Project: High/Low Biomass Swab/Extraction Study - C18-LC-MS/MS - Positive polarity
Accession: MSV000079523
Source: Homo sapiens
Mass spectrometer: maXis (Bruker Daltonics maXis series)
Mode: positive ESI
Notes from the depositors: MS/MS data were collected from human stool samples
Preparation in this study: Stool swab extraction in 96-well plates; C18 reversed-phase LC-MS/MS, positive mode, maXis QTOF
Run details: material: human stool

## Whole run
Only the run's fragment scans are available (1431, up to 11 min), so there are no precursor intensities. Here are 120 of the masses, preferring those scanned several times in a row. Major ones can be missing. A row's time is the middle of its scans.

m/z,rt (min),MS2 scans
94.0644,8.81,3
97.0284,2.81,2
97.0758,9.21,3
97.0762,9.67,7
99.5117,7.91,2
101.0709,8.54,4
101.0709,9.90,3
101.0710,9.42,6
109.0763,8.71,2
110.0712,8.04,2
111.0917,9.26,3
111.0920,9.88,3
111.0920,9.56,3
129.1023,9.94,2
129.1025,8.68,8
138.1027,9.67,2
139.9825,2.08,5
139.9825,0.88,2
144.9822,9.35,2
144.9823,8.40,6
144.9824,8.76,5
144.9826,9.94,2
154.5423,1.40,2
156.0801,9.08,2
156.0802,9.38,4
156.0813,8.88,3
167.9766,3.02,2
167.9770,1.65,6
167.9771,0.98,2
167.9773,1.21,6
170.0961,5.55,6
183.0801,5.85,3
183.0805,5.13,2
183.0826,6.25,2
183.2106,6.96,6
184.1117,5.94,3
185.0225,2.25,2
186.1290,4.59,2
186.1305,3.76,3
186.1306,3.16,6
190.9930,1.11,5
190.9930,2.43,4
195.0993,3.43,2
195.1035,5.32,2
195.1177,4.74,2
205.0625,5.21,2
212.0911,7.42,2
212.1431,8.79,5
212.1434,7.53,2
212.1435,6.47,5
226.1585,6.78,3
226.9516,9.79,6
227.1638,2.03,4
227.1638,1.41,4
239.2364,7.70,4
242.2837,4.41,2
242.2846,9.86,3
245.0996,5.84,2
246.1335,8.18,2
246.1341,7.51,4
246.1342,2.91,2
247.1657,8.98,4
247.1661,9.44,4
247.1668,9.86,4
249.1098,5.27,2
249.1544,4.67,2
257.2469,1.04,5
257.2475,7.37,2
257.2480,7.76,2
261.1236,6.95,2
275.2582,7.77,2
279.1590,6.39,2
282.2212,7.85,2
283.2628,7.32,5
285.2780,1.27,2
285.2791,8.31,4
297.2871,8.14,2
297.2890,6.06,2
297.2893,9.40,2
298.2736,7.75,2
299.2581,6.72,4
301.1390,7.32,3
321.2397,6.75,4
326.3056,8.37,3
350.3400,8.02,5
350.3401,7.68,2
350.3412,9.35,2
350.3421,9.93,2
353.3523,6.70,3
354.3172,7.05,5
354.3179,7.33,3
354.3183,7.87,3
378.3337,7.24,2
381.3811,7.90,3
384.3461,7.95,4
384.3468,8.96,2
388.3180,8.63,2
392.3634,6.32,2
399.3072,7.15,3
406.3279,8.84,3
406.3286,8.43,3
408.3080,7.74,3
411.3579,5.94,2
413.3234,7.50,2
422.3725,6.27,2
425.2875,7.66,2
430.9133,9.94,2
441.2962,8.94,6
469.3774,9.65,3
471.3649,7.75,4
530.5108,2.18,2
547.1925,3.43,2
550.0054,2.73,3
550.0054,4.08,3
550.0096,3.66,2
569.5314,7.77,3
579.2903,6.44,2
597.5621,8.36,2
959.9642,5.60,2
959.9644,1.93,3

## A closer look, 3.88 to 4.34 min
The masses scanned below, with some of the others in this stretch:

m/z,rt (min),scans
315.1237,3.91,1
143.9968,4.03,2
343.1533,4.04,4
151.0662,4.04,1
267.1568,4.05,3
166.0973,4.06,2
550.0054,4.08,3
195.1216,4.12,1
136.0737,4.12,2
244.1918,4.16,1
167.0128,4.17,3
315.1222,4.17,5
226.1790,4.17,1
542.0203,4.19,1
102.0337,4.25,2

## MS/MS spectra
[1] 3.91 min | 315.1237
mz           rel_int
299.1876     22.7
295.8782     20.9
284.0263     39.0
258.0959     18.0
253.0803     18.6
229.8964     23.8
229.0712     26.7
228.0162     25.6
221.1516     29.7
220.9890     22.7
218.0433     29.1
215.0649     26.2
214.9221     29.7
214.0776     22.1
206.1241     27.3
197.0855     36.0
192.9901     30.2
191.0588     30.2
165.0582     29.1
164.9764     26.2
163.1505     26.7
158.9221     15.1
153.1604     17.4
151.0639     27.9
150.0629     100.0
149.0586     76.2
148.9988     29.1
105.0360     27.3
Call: Ion formula probably C18H19O5+. This scan alone may not settle the call. Much of the strong signal is not assigned to this ion.

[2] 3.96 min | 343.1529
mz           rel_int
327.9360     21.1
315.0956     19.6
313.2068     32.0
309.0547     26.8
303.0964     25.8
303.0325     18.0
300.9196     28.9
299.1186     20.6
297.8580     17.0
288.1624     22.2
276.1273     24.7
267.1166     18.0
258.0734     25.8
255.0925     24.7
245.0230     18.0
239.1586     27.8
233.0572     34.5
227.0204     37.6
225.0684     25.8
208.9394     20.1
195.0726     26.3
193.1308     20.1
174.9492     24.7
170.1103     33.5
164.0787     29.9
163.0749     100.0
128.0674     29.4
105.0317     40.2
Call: Ion formula C20H23O5+; adduct and structure open. This scan alone may not settle the call. Much of the strong signal is not assigned to this ion.

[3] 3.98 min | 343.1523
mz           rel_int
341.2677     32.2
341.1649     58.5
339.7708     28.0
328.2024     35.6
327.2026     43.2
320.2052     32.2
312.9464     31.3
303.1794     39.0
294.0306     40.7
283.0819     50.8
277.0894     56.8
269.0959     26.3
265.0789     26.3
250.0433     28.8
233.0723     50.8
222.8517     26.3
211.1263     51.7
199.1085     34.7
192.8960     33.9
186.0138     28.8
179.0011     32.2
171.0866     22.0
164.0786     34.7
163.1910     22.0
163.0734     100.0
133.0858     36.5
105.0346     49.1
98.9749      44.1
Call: Ion formula C20H23O5+; adduct and structure open. This scan alone may not settle the call. Much of the strong signal is not assigned to this ion.

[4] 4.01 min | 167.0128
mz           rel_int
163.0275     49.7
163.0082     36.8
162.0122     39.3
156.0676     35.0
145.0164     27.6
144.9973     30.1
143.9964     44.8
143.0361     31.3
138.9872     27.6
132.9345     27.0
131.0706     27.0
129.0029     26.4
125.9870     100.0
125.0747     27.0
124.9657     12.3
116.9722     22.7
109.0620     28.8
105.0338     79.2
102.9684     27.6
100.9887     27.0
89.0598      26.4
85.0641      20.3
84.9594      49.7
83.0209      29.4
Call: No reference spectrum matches. No confident formula. Losses from the precursor: C3H6 to 124.9657.

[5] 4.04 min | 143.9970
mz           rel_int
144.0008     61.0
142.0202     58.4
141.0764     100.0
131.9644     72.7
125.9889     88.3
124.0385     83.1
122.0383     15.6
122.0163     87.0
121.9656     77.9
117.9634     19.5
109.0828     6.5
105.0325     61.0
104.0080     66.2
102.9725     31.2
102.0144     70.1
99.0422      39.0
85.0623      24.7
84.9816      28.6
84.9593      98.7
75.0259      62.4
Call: Reads as inorganic or metal-containing ion. This scan alone may not settle the call.

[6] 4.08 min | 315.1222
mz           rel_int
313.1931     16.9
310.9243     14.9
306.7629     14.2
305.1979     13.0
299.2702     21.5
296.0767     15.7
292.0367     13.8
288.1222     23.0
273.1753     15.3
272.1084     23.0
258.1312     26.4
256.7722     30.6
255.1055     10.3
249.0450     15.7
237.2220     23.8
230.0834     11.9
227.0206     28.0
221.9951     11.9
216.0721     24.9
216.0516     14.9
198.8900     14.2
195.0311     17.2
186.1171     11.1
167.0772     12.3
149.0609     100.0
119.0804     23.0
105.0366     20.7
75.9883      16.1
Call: Ion formula probably C18H19O5+. This scan alone may not settle the call. Much of the strong signal is not assigned to this ion.

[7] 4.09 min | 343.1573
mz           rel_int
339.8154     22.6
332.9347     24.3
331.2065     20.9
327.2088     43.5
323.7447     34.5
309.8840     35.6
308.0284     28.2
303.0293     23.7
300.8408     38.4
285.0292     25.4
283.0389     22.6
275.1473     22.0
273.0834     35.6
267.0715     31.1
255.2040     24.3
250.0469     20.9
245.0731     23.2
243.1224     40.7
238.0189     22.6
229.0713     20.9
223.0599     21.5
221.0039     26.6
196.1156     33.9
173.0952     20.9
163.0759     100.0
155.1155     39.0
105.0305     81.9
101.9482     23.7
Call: Ion formula C20H23O5+; adduct and structure open. This scan alone may not settle the call. Much of the strong signal is not assigned to this ion.

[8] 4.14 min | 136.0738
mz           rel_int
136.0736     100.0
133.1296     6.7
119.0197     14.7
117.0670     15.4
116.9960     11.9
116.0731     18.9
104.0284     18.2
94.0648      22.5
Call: Ion formula probably C6H11NNaO+. This ion alone may not settle the call.

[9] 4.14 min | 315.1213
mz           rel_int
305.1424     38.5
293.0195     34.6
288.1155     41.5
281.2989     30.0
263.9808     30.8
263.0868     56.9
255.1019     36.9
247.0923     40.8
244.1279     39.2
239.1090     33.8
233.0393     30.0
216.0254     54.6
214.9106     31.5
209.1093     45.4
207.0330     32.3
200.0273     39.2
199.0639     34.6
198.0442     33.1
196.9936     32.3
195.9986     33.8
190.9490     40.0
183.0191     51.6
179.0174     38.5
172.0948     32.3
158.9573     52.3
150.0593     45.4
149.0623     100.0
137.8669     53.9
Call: Ion formula probably C18H19O5+. This scan alone may not settle the call. Much of the strong signal is not assigned to this ion.

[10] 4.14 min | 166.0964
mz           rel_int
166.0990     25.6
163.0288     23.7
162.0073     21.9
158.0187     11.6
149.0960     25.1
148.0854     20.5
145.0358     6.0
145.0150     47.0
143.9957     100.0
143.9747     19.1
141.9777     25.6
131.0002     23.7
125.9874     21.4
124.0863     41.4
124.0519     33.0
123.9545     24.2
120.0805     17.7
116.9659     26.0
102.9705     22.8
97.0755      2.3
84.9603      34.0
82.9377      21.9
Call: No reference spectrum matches. No confident formula. Losses from the precursor: H2O to 148.0854, C2H2O to 124.0863.

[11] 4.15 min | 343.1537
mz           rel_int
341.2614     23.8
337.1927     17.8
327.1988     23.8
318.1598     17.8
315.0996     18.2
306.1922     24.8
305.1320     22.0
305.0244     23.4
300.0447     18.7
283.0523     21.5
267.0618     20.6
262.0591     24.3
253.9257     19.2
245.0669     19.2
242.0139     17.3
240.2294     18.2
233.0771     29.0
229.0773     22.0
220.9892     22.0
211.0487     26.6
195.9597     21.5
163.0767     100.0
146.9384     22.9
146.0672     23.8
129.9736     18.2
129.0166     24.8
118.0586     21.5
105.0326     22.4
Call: Ion formula C20H23O5+; adduct and structure open. This scan alone may not settle the call. Much of the strong signal is not assigned to this ion.

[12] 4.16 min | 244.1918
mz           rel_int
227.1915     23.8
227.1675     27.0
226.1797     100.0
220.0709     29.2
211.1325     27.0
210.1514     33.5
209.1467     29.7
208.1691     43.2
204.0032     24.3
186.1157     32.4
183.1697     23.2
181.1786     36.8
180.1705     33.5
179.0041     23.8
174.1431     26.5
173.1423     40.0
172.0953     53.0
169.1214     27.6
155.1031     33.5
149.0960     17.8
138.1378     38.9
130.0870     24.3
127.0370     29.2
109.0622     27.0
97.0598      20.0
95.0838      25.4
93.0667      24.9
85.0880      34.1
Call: Ion formula C13H26NO3+; adduct and structure open. Much of the strong signal is not assigned to this ion.

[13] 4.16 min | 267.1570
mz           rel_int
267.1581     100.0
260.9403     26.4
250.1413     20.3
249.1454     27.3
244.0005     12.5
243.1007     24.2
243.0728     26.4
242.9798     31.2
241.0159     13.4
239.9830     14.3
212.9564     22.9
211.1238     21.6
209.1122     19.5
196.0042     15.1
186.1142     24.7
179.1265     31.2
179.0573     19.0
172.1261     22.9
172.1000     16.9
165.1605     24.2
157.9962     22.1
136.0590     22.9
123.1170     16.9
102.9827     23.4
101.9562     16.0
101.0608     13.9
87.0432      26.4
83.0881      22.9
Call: Ion formula probably C15H23O4+. This scan alone may not settle the call. Much of the strong signal is not assigned to this ion.

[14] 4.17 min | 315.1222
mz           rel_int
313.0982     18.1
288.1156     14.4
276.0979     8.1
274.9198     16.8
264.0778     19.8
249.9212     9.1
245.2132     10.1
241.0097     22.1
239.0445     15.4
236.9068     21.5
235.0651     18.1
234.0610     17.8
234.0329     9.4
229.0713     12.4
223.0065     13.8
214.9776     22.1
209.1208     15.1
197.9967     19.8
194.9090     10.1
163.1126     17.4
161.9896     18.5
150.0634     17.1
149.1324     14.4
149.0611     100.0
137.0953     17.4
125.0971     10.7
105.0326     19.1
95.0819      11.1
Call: Tentatively Diethylene glycol dibenzoate, O=C(OCCOCCOC(=O)c1ccccc1)c1ccccc1 or a related isomer (C18H18O5, [M+H]+).

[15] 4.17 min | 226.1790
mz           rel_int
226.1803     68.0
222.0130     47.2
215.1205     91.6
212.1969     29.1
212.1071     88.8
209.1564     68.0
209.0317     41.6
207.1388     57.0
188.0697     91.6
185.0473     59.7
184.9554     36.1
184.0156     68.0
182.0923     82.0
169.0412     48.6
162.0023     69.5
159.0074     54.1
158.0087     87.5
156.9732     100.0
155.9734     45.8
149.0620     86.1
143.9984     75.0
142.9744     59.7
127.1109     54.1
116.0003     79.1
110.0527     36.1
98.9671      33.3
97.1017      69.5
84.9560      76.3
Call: Ion formula probably C13H24NO2+. This scan alone may not settle the call. Much of the strong signal is not assigned to this ion.

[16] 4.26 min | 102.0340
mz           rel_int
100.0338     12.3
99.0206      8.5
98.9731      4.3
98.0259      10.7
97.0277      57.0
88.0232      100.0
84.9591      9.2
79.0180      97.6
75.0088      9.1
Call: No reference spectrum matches. No confident formula. Fragments with one fitting formula: 75.0088 C2H3O3+.

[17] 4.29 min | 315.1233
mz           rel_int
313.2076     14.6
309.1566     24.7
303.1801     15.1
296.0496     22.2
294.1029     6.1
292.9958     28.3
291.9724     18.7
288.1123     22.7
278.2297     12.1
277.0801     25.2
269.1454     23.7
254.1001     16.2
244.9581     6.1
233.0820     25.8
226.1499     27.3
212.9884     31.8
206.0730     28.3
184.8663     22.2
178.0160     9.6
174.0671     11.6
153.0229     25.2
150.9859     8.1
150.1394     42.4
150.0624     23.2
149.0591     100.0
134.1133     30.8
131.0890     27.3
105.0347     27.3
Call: Ion formula probably C18H19O5+. Much of the strong signal is not assigned to this ion.

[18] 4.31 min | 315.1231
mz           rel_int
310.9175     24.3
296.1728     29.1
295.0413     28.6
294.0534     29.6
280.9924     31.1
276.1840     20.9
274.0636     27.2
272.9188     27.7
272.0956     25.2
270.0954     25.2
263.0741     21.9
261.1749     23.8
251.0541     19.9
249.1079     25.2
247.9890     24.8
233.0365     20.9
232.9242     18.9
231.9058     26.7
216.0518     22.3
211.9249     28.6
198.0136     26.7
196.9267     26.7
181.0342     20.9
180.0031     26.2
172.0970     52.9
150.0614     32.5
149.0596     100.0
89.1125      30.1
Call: Ion formula probably C18H19O5+. Much of the strong signal is not assigned to this ion.

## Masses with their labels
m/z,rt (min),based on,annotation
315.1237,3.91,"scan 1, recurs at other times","tentatively C18H19O5+ (the spectrum may be mixed) (perhaps background, or a peak's tail)"
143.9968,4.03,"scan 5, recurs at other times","probably an inorganic or metal-containing ion (perhaps background, or a peak's tail)"
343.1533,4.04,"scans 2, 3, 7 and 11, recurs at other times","probably C20H23O5+ (the spectrum may be mixed) (perhaps background, or a peak's tail)"
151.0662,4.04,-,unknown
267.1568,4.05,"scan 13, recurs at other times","tentatively C15H23O4+ (the spectrum may be mixed) (perhaps background, or a peak's tail)"
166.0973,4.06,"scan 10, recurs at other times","unknown (perhaps background, or a peak's tail)"
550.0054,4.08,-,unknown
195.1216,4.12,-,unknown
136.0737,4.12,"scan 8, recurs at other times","tentatively C6H11NNaO+ (perhaps background, or a peak's tail)"
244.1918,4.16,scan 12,probably C13H26NO3+ (the spectrum may be mixed)
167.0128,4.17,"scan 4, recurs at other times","unknown (perhaps background, or a peak's tail)"
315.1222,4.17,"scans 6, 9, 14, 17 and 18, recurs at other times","tentatively Diethylene glycol dibenzoate or an isomer, C18H18O5 [M+H]+, usually a lab contaminant (perhaps background, or a peak's tail)"
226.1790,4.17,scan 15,tentatively C13H24NO2+ (the spectrum may be mixed)
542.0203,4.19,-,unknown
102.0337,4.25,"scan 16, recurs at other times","unknown (perhaps background, or a peak's tail)"